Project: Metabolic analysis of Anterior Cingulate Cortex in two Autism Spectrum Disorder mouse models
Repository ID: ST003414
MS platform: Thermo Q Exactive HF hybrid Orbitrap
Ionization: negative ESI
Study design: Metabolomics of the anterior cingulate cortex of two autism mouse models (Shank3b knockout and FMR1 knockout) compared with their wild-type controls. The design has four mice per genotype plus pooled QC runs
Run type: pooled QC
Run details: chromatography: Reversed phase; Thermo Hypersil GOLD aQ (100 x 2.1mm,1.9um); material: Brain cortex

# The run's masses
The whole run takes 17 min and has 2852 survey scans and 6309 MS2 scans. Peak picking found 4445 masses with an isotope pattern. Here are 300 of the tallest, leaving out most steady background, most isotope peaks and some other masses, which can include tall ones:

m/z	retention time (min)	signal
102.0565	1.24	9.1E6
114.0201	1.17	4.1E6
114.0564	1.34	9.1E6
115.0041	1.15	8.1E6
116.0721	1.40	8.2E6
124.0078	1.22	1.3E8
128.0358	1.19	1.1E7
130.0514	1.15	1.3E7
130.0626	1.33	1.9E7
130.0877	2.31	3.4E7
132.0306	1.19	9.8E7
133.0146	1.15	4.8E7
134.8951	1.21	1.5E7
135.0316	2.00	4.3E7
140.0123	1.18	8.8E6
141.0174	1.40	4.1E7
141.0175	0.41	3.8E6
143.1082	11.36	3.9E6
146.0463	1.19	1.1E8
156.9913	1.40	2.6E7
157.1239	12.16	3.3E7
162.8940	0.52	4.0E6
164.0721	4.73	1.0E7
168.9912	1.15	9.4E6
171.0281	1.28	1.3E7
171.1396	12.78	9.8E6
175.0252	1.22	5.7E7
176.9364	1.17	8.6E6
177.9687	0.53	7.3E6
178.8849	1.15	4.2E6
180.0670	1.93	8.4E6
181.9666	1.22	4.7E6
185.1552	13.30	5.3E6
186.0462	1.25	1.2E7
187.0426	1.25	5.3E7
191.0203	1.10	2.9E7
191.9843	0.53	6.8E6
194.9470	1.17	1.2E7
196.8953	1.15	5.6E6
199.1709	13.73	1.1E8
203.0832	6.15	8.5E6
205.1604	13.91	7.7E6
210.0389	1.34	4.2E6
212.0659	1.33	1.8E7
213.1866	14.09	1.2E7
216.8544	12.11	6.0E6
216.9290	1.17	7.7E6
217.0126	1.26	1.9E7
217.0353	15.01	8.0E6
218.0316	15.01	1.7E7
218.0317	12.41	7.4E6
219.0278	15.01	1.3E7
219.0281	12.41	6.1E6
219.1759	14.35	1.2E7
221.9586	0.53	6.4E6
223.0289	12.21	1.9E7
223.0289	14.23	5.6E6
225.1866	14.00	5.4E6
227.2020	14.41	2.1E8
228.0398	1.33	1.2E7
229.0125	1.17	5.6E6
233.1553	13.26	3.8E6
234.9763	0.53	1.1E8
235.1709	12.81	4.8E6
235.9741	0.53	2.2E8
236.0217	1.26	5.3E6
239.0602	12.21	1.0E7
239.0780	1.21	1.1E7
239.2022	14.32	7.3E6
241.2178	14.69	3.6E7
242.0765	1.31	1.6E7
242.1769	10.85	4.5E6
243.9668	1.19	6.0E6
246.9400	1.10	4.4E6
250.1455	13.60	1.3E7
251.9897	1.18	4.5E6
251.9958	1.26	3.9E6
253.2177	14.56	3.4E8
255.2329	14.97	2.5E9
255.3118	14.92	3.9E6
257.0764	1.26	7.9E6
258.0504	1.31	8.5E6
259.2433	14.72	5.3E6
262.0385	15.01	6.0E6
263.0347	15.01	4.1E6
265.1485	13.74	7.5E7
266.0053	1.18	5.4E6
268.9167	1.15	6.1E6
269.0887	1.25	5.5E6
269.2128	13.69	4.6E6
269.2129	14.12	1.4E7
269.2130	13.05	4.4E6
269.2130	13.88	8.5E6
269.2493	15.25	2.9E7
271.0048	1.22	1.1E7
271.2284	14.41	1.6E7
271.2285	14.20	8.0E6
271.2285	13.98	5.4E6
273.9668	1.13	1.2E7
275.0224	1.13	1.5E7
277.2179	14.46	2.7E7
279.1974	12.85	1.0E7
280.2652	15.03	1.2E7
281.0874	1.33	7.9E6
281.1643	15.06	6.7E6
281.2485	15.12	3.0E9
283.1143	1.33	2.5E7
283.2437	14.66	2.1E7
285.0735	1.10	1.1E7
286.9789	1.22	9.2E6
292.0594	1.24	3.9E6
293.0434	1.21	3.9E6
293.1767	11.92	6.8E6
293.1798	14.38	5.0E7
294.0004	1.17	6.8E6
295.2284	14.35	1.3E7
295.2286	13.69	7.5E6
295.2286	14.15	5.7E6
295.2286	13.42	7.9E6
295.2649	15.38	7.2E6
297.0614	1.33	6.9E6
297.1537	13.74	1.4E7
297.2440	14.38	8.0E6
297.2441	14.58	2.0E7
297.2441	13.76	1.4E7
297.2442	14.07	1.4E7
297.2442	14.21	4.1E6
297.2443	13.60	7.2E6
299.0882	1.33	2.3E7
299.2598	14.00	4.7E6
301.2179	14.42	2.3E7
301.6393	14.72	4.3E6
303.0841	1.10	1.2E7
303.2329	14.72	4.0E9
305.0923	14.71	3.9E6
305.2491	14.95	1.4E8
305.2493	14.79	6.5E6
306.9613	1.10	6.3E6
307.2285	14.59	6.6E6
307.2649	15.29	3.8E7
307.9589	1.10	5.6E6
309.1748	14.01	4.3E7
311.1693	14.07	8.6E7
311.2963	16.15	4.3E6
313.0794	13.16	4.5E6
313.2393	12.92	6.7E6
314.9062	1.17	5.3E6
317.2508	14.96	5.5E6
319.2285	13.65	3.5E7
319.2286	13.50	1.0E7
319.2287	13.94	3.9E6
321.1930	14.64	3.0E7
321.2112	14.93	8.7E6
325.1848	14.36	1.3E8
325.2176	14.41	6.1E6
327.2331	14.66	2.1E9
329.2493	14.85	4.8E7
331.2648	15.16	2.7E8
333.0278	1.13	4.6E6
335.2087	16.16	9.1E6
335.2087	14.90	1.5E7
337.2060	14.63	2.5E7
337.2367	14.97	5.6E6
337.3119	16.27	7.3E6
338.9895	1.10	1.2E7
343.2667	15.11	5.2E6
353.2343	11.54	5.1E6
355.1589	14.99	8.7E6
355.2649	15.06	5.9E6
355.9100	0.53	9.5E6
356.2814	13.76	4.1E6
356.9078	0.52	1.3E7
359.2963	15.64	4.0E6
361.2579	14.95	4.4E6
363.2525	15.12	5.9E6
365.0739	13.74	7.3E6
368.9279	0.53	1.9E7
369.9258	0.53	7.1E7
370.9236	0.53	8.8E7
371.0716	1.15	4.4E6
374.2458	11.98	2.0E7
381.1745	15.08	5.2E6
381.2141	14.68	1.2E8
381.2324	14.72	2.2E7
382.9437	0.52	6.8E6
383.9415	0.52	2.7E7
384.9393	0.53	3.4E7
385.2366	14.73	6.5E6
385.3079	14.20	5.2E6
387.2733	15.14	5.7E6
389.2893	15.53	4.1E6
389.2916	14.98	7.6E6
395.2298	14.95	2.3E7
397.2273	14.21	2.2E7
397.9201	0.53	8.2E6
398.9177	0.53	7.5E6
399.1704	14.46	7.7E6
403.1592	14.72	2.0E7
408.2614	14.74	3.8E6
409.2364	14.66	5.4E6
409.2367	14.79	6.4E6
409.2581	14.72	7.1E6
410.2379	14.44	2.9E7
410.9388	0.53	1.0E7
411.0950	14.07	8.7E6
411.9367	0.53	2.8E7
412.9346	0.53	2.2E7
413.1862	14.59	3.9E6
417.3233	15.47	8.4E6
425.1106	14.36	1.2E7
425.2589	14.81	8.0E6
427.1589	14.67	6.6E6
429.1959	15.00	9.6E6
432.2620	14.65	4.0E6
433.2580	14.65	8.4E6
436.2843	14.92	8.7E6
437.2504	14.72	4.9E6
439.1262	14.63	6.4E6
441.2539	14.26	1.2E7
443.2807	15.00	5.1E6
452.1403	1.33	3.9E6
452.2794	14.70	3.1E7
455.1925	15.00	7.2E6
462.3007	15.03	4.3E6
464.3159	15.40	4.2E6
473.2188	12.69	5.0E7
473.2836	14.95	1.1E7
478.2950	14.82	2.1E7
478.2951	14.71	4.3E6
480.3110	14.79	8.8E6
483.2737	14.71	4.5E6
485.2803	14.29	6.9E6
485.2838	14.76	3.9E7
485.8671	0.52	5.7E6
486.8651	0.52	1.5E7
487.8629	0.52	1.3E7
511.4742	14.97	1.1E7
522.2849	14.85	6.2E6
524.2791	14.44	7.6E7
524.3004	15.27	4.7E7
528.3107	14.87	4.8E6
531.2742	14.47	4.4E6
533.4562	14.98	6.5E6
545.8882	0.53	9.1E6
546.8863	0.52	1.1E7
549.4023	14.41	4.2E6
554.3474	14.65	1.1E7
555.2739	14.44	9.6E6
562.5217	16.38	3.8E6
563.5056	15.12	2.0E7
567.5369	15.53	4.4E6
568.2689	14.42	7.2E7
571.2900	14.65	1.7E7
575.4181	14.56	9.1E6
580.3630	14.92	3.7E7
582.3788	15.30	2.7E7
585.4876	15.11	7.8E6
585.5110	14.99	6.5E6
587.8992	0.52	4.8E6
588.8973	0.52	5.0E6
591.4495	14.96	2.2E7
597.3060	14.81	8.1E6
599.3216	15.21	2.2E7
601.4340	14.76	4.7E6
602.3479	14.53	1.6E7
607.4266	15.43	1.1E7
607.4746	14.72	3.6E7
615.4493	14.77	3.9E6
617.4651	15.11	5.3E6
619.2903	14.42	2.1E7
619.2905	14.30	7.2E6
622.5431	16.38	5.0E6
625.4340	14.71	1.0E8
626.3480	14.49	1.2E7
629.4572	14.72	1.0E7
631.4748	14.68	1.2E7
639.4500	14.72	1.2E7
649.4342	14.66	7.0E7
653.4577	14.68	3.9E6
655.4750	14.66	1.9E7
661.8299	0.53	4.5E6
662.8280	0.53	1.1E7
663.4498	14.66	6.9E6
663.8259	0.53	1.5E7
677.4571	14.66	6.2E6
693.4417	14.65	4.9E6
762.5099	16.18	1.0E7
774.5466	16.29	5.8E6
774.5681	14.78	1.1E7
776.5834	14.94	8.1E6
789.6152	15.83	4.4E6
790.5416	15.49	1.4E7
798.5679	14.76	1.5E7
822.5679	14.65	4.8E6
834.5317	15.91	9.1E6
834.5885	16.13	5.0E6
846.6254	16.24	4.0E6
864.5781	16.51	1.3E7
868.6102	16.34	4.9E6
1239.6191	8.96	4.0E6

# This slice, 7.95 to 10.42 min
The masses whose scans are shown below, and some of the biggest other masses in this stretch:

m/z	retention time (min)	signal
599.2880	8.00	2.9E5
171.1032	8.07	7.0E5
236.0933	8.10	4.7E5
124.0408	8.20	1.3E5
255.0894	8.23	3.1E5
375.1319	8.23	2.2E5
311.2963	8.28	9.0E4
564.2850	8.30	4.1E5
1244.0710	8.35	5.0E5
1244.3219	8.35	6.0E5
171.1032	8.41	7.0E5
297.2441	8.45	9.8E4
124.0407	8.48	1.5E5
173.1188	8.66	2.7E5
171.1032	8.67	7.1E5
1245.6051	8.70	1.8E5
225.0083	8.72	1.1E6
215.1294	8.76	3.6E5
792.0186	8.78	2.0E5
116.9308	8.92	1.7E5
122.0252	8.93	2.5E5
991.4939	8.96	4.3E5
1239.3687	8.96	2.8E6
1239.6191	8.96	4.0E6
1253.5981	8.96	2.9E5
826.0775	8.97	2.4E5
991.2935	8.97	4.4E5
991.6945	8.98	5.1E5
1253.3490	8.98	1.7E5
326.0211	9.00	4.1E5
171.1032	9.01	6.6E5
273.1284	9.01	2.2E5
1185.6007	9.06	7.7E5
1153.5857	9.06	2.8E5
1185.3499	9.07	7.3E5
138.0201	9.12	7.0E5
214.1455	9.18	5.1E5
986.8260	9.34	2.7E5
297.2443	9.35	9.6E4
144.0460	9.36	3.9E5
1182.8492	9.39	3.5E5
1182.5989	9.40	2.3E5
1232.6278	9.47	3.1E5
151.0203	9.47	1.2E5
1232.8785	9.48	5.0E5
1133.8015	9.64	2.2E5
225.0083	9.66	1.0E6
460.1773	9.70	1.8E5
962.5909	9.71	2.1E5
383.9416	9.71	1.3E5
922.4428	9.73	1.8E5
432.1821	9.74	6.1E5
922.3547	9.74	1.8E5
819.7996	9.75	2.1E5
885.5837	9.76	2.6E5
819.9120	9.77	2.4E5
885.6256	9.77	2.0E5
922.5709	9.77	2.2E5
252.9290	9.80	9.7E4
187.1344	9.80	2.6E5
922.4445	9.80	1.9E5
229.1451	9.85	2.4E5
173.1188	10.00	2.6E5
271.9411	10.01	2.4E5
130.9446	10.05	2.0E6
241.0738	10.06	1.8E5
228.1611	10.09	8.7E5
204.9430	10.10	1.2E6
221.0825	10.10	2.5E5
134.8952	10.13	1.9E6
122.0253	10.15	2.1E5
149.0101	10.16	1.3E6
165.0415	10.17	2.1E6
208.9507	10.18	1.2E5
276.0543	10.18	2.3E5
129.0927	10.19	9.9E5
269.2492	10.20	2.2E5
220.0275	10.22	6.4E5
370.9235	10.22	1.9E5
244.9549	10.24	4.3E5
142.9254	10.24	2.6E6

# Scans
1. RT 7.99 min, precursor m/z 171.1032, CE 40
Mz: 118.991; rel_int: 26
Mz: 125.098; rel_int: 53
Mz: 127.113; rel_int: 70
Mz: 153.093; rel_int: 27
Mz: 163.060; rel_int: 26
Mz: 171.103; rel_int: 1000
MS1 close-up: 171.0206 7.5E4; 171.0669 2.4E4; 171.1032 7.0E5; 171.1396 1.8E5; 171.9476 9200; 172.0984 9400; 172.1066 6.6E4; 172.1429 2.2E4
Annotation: The ion is C9H15O3-.
Fragment ions: 125.098 C8H13O- loss of CH2O2; 127.113 C8H15O- loss of CO2; 153.093 C9H13O2- loss of H2O; 171.103 C9H15O3- precursor

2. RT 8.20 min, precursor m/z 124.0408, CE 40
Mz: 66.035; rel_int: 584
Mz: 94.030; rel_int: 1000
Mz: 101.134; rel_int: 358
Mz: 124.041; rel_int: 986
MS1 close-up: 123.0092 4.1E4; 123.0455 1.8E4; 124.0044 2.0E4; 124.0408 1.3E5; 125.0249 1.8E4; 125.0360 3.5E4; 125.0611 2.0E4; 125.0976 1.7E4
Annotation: Likely formula C6H7NO2 ([M-H]-, ion C6H6NO2-). Class: Organooxygen compounds.
Candidates for C6H7NO2 [M-H]-, with the chance of each: 0.16 5-(hydroxymethyl)-1H-pyrrole-2-carbaldehyde, O=Cc1ccc(CO)[nH]1; 0.16 4-(hydroxymethyl)-1H-pyrrole-2-carbaldehyde, O=Cc1cc(CO)c[nH]1; 0.05 3-(hydroxymethyl)-1H-pyrrole-2-carbaldehyde, O=Cc1[nH]ccc1CO; 0.03 4-(hydroxymethyl)-1H-pyrrole-3-carbaldehyde, O=Cc1c[nH]cc1CO; 0.60 none of these
Fragment ions: 66.035 C4H4N- loss of C2H2O2; 94.030 C5H4NO- loss of CH2O; 124.041 C6H6NO2- precursor

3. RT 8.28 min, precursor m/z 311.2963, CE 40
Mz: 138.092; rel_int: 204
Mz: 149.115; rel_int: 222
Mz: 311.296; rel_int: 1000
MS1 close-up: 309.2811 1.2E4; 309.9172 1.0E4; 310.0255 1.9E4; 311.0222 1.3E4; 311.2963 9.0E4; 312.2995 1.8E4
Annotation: Tentative composition C20H39O2-. This scan alone may not settle the call.

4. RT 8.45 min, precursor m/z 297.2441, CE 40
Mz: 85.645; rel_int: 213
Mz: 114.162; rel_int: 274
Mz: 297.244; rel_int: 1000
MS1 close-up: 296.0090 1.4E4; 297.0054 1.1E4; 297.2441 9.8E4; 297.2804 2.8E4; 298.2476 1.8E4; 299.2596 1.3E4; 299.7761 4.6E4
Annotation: Tentative composition C18H33O3-. This scan alone may not settle the call.

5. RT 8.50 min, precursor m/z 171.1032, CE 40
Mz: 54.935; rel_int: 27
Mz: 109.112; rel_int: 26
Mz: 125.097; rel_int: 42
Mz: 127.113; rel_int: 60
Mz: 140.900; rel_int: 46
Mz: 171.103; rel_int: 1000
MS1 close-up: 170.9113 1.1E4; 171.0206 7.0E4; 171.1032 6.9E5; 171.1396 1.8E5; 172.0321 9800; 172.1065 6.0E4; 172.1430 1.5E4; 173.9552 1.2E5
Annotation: The ion is C9H15O3-.
Fragment ions: 125.097 C8H13O- loss of CH2O2; 127.113 C8H15O- loss of CO2; 171.103 C9H15O3- precursor

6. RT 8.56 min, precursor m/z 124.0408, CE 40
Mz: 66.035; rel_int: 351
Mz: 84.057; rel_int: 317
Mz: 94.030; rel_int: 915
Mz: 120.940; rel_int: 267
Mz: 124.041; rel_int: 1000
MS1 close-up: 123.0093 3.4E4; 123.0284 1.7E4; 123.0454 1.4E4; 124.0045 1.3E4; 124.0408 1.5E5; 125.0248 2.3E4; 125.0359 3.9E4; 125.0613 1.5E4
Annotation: Likely formula C6H7NO2 ([M-H]-, ion C6H6NO2-).
Candidates for C6H7NO2 [M-H]-, with the chance of each: 0.12 5-(hydroxymethyl)-1H-pyrrole-2-carbaldehyde, O=Cc1ccc(CO)[nH]1; 0.06 3-Hydroxypyridine-2-methanol, OCc1ncccc1O; 0.82 none of these
Fragment ions: 66.035 C4H4N- loss of C2H2O2; 94.030 C5H4NO- loss of CH2O; 124.041 C6H6NO2- precursor

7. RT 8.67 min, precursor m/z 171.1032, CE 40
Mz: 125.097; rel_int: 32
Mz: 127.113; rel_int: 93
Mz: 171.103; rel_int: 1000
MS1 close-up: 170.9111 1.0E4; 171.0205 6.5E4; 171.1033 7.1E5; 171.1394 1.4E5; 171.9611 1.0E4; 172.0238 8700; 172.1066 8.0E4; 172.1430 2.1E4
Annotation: The ion is C9H15O3-.
Fragment ions: 125.097 C8H13O- loss of CH2O2; 127.113 C8H15O- loss of CO2; 171.103 C9H15O3- precursor

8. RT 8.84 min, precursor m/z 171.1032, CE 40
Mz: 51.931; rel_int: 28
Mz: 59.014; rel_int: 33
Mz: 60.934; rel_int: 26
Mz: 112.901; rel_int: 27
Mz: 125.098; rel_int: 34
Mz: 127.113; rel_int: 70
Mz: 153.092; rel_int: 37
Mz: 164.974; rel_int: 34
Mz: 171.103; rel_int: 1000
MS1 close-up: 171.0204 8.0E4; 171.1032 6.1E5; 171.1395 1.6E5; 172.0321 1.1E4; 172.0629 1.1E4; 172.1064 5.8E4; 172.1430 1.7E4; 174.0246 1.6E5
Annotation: The ion is C9H15O3-.
Fragment ions: 59.014 C2H3O2- loss of C7H12O; 125.098 C8H13O- loss of CH2O2; 127.113 C8H15O- loss of CO2; 153.092 C9H13O2- loss of H2O; 171.103 C9H15O3- precursor

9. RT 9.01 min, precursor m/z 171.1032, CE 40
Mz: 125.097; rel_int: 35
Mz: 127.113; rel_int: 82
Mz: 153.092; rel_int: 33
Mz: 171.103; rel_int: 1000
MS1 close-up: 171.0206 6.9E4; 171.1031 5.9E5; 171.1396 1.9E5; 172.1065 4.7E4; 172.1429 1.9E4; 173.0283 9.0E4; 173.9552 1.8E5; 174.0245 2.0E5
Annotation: The ion is C9H15O3-.
Fragment ions: 125.097 C8H13O- loss of CH2O2; 127.113 C8H15O- loss of CO2; 153.092 C9H13O2- loss of H2O; 171.103 C9H15O3- precursor

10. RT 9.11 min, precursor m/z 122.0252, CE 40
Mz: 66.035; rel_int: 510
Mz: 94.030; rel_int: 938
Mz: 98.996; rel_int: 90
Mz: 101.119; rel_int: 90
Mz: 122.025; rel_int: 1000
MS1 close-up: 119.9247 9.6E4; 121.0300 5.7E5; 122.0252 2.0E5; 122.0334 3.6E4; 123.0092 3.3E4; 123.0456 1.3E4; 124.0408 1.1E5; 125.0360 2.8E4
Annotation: Likely formula C6H5NO2 ([M-H]-, ion C6H4NO2-).
Fragment ions: 66.035 C4H4N- loss of C2O2; 94.030 C5H4NO- loss of CO; 122.025 C6H4NO2- precursor

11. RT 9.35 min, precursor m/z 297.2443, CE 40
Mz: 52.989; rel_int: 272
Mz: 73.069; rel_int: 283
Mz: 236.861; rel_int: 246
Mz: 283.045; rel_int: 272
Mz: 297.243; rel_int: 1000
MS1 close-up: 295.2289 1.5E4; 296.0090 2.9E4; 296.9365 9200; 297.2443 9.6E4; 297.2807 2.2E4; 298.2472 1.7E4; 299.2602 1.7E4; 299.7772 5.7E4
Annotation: The ion is C18H33O3-.

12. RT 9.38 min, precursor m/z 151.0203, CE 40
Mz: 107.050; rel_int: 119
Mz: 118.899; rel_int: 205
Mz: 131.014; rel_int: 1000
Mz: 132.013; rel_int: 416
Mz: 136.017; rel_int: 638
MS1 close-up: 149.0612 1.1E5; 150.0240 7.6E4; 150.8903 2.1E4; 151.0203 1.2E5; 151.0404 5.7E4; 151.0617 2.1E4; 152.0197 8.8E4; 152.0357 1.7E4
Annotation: Neutral losses: HF to 131.014. Formula: undetermined. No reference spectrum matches.

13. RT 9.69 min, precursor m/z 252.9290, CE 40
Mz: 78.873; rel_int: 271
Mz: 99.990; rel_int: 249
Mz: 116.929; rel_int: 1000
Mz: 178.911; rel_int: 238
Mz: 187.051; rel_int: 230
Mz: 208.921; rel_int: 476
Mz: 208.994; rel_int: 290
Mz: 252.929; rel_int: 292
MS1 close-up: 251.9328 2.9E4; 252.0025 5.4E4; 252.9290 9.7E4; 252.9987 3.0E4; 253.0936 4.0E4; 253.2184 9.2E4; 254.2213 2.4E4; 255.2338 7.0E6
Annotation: Reads as inorganic or metal-containing ion. The spectrum may be mixed.

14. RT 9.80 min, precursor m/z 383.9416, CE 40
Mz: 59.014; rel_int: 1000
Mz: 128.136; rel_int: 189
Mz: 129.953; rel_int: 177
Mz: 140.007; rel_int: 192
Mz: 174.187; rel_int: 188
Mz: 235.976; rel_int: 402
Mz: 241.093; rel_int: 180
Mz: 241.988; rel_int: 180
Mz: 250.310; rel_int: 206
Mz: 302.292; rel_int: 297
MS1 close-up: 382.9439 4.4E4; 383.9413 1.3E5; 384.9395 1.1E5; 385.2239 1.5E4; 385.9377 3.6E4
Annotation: Formula: undetermined. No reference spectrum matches.

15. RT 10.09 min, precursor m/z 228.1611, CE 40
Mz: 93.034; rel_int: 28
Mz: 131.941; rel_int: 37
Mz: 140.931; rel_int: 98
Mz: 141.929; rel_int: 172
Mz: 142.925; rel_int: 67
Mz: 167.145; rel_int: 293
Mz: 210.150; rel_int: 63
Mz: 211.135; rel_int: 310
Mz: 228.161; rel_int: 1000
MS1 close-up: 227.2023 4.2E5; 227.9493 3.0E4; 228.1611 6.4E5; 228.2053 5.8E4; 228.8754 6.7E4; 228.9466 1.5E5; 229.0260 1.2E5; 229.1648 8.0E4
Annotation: Likely formula C12H23NO3 ([M-H]-, ion C12H22NO3-).
Candidates for C12H23NO3 [M-H]-, with the chance of each: 0.20 12-amino-12-oxododecanoic acid, NC(=O)CCCCCCCCCCC(=O)O (in silico); 0.80 none of these
Fragment ions: 167.145 C11H19O- loss of CH3NO2; 210.150 C12H20NO2- loss of H2O; 211.135 C12H19O3- loss of NH3; 228.161 C12H22NO3- precursor

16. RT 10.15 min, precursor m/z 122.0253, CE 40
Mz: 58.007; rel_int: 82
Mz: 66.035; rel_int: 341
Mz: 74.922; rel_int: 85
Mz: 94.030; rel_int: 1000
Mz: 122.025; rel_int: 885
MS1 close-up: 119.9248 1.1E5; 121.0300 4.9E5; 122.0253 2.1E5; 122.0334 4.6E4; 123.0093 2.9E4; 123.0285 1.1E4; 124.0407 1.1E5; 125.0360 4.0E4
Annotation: Likely formula C6H5NO2 ([M-H]-, ion C6H4NO2-).
Fragment ions: 66.035 C4H4N- loss of C2O2; 94.030 C5H4NO- loss of CO; 122.025 C6H4NO2- precursor

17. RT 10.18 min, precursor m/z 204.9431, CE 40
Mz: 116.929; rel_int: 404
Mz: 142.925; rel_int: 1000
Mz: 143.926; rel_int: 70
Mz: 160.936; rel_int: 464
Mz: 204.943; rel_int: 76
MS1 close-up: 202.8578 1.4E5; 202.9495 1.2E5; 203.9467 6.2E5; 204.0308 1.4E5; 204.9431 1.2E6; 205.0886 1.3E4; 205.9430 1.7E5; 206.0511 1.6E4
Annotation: Reads as inorganic or metal-containing ion.

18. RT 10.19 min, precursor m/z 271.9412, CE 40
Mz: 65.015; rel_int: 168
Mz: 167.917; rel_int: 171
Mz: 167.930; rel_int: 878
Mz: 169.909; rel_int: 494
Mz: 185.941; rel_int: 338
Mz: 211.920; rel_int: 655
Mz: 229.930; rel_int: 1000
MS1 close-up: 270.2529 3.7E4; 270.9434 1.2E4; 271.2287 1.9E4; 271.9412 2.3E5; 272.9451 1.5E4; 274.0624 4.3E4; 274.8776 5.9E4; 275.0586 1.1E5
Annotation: Reads as inorganic or metal-containing ion.

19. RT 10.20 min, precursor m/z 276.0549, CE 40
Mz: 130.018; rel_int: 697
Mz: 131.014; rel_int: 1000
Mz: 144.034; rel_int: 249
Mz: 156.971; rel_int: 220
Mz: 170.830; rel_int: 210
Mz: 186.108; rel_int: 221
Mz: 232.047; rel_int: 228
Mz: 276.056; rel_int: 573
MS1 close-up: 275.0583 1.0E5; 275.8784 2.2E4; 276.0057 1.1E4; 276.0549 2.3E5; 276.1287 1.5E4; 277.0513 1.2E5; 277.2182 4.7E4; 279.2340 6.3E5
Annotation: Tentative formulas, best first: C13H11ClN3O2- 0.18. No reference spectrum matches.

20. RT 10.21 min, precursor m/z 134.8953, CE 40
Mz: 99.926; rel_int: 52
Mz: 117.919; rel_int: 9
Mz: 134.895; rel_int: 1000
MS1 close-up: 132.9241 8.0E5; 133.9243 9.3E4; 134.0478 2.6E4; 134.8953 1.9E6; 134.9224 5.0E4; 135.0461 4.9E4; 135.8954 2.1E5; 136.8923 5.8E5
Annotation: Reads as inorganic or metal-containing ion. This scan alone may not settle the call.

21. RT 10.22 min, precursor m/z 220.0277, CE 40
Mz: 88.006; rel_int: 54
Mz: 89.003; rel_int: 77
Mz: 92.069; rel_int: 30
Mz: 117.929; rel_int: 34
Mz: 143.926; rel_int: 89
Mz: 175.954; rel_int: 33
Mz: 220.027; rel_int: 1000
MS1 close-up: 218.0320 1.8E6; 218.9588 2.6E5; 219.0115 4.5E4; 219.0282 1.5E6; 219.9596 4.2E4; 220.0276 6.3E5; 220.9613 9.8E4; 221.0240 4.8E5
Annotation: Reads as inorganic or metal-containing ion. This scan alone may not settle the call.

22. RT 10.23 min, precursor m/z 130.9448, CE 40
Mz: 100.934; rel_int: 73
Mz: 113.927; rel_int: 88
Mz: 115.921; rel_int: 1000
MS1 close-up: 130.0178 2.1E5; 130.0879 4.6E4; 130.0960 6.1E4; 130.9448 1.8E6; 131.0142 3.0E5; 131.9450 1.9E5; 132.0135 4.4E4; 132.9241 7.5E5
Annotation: Reads as inorganic or metal-containing ion.

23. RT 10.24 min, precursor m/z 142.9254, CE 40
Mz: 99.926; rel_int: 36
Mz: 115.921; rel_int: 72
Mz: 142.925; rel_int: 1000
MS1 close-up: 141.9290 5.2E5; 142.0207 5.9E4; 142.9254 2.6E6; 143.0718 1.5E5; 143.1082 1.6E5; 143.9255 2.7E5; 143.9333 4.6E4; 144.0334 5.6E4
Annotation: Tentative composition C3BrN2-.

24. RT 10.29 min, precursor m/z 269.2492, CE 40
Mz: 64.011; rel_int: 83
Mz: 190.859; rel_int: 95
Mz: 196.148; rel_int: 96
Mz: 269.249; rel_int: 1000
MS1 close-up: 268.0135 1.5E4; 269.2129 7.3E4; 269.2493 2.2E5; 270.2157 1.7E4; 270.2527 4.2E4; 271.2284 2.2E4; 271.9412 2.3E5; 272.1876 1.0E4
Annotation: Tentative composition C17H33O2-.

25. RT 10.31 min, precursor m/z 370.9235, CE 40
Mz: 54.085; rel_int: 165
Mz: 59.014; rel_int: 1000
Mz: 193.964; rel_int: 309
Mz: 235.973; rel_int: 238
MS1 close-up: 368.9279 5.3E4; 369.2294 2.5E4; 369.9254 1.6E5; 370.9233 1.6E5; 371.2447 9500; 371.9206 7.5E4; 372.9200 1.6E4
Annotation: Reads as inorganic or metal-containing ion.

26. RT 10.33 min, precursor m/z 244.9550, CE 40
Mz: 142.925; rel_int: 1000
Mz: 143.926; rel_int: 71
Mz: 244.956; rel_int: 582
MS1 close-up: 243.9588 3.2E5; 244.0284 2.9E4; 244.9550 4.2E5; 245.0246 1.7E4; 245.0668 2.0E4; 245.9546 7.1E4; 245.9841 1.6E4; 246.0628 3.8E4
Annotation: Reads as inorganic or metal-containing ion.

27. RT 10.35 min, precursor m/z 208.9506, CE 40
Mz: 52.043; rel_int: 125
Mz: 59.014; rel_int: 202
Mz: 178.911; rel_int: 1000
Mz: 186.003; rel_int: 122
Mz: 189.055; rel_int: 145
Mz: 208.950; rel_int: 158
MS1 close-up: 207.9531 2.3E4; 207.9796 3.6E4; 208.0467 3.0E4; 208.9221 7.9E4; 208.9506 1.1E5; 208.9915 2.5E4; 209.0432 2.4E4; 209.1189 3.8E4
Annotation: Reads as inorganic or metal-containing ion. This scan alone may not settle the call. The spectrum may be mixed.

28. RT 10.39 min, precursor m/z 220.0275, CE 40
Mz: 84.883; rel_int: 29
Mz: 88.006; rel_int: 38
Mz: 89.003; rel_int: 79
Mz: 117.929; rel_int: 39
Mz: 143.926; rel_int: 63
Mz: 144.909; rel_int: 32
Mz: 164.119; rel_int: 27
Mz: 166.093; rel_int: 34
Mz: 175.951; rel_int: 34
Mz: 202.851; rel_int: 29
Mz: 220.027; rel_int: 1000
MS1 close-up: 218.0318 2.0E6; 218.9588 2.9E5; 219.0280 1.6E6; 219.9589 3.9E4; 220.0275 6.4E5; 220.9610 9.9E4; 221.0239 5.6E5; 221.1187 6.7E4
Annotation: Reads as inorganic or metal-containing ion. This scan alone may not settle the call.

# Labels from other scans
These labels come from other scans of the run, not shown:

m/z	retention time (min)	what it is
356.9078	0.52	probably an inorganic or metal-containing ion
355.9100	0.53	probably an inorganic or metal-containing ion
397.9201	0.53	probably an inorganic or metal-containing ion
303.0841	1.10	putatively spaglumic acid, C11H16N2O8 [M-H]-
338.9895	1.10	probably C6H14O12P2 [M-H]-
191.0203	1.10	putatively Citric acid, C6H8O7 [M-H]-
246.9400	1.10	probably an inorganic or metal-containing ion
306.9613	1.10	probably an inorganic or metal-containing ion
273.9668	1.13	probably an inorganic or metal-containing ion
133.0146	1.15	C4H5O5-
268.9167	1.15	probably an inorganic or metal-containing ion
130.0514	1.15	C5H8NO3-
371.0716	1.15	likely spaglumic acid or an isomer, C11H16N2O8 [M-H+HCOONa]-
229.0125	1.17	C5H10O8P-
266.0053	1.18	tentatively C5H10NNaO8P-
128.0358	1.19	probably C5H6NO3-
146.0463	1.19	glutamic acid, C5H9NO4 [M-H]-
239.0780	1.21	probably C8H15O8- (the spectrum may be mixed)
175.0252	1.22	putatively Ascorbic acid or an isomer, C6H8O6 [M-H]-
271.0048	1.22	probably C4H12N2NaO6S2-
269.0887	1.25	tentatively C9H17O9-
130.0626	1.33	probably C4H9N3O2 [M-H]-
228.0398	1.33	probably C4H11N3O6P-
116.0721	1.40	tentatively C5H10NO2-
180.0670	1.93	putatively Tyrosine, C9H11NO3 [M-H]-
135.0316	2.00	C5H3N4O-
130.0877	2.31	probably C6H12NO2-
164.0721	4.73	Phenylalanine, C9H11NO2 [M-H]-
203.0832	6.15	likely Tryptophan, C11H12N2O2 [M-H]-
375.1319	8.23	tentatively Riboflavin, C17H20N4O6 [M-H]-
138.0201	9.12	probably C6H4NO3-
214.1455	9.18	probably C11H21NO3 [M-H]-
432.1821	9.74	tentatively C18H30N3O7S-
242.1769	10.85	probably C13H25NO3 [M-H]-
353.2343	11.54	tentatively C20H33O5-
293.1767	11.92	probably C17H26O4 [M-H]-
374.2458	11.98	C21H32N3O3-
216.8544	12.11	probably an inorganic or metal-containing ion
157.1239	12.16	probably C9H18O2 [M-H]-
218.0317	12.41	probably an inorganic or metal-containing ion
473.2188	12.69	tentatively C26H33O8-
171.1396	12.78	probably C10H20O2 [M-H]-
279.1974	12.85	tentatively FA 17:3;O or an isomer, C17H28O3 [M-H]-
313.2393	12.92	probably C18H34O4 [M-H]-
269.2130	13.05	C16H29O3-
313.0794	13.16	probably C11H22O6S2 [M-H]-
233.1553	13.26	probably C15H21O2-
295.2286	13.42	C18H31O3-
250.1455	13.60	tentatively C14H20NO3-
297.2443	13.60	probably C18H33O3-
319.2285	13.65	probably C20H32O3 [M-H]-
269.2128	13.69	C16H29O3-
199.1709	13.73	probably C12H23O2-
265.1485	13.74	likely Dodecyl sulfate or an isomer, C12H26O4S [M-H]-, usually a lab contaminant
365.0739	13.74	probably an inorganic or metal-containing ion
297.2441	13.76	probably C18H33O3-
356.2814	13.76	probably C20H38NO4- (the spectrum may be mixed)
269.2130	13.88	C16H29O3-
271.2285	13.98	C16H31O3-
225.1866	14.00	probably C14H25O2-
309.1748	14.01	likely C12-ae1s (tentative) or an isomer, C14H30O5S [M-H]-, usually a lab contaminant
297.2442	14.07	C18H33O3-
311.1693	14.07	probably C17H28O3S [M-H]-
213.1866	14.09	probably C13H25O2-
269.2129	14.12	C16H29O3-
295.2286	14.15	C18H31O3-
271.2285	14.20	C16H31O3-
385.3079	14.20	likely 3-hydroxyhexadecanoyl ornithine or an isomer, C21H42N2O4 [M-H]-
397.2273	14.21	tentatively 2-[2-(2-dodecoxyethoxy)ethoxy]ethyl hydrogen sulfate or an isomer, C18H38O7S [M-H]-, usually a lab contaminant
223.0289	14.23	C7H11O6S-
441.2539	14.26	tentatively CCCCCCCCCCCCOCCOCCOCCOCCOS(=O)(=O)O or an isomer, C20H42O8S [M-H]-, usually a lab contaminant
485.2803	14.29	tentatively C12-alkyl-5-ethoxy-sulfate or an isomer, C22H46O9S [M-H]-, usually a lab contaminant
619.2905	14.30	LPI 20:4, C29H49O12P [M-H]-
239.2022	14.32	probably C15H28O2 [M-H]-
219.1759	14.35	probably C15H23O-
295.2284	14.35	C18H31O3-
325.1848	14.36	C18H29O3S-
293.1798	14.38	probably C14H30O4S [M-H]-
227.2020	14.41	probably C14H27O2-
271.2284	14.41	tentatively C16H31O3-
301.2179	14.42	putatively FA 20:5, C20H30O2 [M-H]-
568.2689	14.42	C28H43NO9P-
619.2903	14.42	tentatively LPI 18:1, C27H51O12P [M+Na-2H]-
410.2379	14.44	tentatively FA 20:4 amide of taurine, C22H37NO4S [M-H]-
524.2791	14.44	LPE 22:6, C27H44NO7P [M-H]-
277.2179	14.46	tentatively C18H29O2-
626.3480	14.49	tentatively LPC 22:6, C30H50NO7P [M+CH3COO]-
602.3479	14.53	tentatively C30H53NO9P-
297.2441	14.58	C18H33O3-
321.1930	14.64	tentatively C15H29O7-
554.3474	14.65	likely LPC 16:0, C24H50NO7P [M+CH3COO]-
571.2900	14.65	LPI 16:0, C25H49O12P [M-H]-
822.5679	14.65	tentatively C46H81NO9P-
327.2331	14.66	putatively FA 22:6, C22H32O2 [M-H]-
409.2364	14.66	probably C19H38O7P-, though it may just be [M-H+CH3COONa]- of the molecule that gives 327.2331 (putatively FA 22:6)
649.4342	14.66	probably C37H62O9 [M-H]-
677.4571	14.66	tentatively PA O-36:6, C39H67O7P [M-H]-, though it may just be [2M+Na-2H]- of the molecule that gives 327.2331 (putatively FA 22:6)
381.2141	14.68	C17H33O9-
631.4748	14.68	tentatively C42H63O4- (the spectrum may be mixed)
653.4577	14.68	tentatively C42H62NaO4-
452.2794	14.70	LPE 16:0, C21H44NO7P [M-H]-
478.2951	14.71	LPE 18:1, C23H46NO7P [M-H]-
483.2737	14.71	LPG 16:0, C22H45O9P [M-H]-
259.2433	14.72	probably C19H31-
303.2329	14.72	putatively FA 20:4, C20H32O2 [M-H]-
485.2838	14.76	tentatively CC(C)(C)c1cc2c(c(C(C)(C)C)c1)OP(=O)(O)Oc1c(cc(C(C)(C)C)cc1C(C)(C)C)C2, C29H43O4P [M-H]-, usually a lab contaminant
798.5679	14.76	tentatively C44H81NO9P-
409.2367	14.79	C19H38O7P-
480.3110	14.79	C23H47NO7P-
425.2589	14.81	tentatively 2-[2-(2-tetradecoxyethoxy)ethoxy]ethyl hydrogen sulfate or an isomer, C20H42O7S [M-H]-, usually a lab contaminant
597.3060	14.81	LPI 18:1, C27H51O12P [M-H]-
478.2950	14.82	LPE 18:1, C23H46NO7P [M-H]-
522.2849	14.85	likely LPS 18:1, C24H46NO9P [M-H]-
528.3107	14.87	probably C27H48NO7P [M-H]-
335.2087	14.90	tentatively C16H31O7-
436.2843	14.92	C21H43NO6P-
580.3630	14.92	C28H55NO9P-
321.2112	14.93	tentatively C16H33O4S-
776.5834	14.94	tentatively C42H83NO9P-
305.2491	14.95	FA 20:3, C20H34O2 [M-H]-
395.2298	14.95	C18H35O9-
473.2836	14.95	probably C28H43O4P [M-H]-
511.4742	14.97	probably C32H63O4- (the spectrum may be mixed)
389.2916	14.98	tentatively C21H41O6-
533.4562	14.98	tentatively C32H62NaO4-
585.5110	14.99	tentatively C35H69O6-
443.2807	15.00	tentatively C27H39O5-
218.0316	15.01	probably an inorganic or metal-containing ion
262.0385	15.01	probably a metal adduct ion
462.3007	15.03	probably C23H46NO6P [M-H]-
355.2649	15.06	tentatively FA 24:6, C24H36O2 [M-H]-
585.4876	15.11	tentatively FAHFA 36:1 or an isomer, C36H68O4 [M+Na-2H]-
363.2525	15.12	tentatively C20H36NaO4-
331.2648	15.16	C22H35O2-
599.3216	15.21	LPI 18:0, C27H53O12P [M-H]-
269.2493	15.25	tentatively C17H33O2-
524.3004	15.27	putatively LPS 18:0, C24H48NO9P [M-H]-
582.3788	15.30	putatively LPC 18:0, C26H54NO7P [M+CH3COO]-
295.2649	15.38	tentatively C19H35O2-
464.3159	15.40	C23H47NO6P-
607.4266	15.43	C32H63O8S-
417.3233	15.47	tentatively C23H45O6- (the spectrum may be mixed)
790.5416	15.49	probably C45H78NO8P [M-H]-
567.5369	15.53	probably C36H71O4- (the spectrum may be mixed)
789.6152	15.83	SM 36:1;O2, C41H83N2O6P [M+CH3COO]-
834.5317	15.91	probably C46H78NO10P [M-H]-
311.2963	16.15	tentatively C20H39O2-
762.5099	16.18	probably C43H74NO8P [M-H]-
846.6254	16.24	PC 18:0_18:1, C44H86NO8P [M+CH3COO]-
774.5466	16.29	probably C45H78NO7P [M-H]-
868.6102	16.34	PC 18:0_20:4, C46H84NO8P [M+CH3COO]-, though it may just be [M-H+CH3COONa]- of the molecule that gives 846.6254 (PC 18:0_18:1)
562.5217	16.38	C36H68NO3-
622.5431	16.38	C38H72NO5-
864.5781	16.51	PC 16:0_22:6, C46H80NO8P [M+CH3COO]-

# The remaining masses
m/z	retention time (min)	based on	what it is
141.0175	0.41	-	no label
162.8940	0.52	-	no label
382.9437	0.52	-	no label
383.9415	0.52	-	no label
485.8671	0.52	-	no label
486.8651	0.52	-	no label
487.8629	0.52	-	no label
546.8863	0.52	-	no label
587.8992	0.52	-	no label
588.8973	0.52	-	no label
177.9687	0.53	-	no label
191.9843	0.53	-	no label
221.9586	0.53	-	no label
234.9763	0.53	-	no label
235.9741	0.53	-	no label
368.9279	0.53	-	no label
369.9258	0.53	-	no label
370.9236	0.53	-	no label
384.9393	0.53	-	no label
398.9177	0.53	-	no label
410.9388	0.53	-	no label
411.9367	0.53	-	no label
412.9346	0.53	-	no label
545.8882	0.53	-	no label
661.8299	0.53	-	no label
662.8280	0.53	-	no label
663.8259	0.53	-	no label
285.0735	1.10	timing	probably [M-H-H2O]- of the molecule that gives 303.0841 (putatively spaglumic acid)
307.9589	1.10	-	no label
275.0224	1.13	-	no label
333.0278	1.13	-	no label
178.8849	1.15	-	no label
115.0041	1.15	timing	probably [M-H-H2O]- of the molecule that gives 133.0146 (C4H6O5)
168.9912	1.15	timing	probably [M+Cl]- of the molecule that gives 133.0146 (C4H6O5)
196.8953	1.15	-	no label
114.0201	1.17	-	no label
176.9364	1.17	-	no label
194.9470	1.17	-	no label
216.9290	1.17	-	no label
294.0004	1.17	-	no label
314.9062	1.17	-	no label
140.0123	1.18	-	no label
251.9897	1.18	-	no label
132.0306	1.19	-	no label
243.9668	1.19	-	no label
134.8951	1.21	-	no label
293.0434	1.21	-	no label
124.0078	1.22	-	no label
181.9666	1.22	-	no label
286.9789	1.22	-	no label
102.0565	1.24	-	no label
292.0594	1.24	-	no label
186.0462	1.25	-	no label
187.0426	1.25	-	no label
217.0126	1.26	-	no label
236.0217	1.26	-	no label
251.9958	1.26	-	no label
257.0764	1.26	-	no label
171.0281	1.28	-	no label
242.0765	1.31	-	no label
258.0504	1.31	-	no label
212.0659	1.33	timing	probably [M-H+CH3COONa]- of the molecule that gives 130.0626 (C4H9N3O2)
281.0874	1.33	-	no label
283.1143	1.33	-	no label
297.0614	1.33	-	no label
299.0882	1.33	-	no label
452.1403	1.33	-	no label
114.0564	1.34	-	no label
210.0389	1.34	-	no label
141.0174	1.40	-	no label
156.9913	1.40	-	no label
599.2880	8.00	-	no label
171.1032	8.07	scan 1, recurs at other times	C9H15O3- (perhaps background, or a peak's tail)
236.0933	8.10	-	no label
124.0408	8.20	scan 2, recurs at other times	probably C6H7NO2 [M-H]- (perhaps background, or a peak's tail)
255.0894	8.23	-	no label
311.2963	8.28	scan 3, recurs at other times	tentatively C20H39O2- (perhaps background, or a peak's tail)
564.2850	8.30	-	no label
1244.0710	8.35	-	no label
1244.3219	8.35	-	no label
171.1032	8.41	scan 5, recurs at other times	C9H15O3- (perhaps background, or a peak's tail)
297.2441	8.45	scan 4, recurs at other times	tentatively C18H33O3- (perhaps background, or a peak's tail)
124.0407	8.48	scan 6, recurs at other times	probably C6H7NO2 [M-H]- (perhaps background, or a peak's tail)
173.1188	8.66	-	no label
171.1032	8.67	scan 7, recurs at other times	C9H15O3- (perhaps background, or a peak's tail)
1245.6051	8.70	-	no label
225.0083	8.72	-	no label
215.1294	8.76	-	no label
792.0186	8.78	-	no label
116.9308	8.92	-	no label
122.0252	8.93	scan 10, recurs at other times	probably C6H5NO2 [M-H]- (perhaps background, or a peak's tail)
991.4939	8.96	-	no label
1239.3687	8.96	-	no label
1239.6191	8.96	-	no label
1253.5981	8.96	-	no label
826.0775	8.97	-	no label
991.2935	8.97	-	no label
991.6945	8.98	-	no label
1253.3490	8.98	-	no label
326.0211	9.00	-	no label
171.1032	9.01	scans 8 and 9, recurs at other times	C9H15O3- (perhaps background, or a peak's tail)
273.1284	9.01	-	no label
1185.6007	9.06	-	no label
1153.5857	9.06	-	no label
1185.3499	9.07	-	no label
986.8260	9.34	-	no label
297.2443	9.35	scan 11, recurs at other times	probably C18H33O3- (perhaps background, or a peak's tail)
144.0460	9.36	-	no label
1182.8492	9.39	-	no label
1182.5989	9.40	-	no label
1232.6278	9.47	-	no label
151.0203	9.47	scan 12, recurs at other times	no label (perhaps background, or a peak's tail)
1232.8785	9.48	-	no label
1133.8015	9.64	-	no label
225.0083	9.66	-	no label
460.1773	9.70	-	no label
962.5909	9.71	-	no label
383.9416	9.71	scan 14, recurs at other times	no label (perhaps background, or a peak's tail)
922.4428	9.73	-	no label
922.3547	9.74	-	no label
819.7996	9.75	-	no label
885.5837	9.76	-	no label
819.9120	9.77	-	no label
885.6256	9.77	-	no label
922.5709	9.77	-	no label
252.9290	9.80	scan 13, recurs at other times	probably an inorganic or metal-containing ion (perhaps background, or a peak's tail)
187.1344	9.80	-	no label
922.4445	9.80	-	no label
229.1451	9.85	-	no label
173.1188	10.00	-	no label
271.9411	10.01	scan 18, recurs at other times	probably an inorganic or metal-containing ion (perhaps background, or a peak's tail)
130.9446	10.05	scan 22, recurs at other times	probably an inorganic or metal-containing ion (perhaps background, or a peak's tail)
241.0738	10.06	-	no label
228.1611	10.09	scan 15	probably C12H23NO3 [M-H]-
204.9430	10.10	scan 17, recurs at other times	probably an inorganic or metal-containing ion (perhaps background, or a peak's tail)
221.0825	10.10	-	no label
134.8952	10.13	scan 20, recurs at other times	probably an inorganic or metal-containing ion (perhaps background, or a peak's tail)
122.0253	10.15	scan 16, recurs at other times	probably C6H5NO2 [M-H]- (perhaps background, or a peak's tail)
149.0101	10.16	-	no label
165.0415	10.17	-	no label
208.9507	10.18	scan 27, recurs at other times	probably an inorganic or metal-containing ion (perhaps background, or a peak's tail)
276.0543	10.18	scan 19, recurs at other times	no label (perhaps background, or a peak's tail)
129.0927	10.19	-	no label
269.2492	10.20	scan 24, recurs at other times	tentatively C17H33O2- (perhaps background, or a peak's tail)
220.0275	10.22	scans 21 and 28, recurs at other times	probably an inorganic or metal-containing ion (perhaps background, or a peak's tail)
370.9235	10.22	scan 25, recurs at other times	probably an inorganic or metal-containing ion (perhaps background, or a peak's tail)
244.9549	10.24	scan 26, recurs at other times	probably an inorganic or metal-containing ion (perhaps background, or a peak's tail)
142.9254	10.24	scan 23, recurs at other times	tentatively C3BrN2- (perhaps background, or a peak's tail)
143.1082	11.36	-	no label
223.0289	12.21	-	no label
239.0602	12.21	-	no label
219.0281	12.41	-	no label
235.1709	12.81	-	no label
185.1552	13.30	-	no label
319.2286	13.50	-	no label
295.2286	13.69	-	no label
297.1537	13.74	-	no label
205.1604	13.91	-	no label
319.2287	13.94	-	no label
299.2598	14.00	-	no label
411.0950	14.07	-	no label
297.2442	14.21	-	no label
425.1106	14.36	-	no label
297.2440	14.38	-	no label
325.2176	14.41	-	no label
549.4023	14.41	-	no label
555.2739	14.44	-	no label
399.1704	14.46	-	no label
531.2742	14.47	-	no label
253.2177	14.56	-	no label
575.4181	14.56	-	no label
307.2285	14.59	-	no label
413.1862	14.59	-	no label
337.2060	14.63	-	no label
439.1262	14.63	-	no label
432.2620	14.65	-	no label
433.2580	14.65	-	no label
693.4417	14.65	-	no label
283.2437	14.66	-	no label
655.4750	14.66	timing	probably [2M-H]- of the molecule that gives 327.2331 (putatively FA 22:6)
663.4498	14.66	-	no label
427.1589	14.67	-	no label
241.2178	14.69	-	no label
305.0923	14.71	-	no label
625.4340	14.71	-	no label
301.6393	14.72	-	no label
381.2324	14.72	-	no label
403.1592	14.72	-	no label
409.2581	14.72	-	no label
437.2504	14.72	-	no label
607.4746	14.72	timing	probably [2M-H]- of the molecule that gives 303.2329 (putatively FA 20:4)
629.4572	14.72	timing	probably [2M+Na-2H]- of the molecule that gives 303.2329 (putatively FA 20:4)
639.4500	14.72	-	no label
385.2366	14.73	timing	probably [M-H+CH3COONa]- of the molecule that gives 303.2329 (putatively FA 20:4)
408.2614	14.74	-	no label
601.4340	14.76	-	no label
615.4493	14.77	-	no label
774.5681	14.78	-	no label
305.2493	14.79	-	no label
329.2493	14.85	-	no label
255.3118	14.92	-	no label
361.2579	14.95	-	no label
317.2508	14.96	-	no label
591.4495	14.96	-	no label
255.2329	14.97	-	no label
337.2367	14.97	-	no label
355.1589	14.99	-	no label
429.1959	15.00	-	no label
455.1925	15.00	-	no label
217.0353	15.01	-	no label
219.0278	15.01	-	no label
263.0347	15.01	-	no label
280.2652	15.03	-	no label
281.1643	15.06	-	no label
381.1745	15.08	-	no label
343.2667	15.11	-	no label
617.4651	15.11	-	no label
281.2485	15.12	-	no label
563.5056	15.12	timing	probably [M-H]- of the molecule that gives 585.4876 (tentatively FAHFA 36:1 or an isomer)
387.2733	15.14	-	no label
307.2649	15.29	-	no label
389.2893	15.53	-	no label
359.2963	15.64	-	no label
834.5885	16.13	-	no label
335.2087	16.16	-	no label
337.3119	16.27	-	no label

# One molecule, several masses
- At 1.10 min, 2 masses probably come from one molecule, putatively spaglumic acid (C11H16N2O8): 303.0841 [M-H]- and 285.0735 [M-H-H2O]-.
- At 1.15 min, 3 masses probably come from one molecule, C4H6O5: 133.0146 [M-H]-, 168.9912 [M+Cl]- and 115.0041 [M-H-H2O]-.
- At 1.33 min, 2 masses probably come from one molecule, C4H9N3O2: 130.0626 [M-H]- and 212.0659 [M-H+CH3COONa]-.
- At 14.66 min, 2 masses probably come from one molecule, putatively FA 22:6 (C22H32O2): 327.2331 [M-H]- and 655.4750 [2M-H]-.
- At 14.72 min, 4 masses probably come from one molecule, putatively FA 20:4 (C20H32O2): 303.2329 [M-H]-, 385.2366 [M-H+CH3COONa]-, 607.4746 [2M-H]- and 629.4572 [2M+Na-2H]-.
- At 15.11 min, 2 masses probably come from one molecule, tentatively FAHFA 36:1 or an isomer (C36H68O4): 585.4876 [M+Na-2H]- and 563.5056 [M-H]-.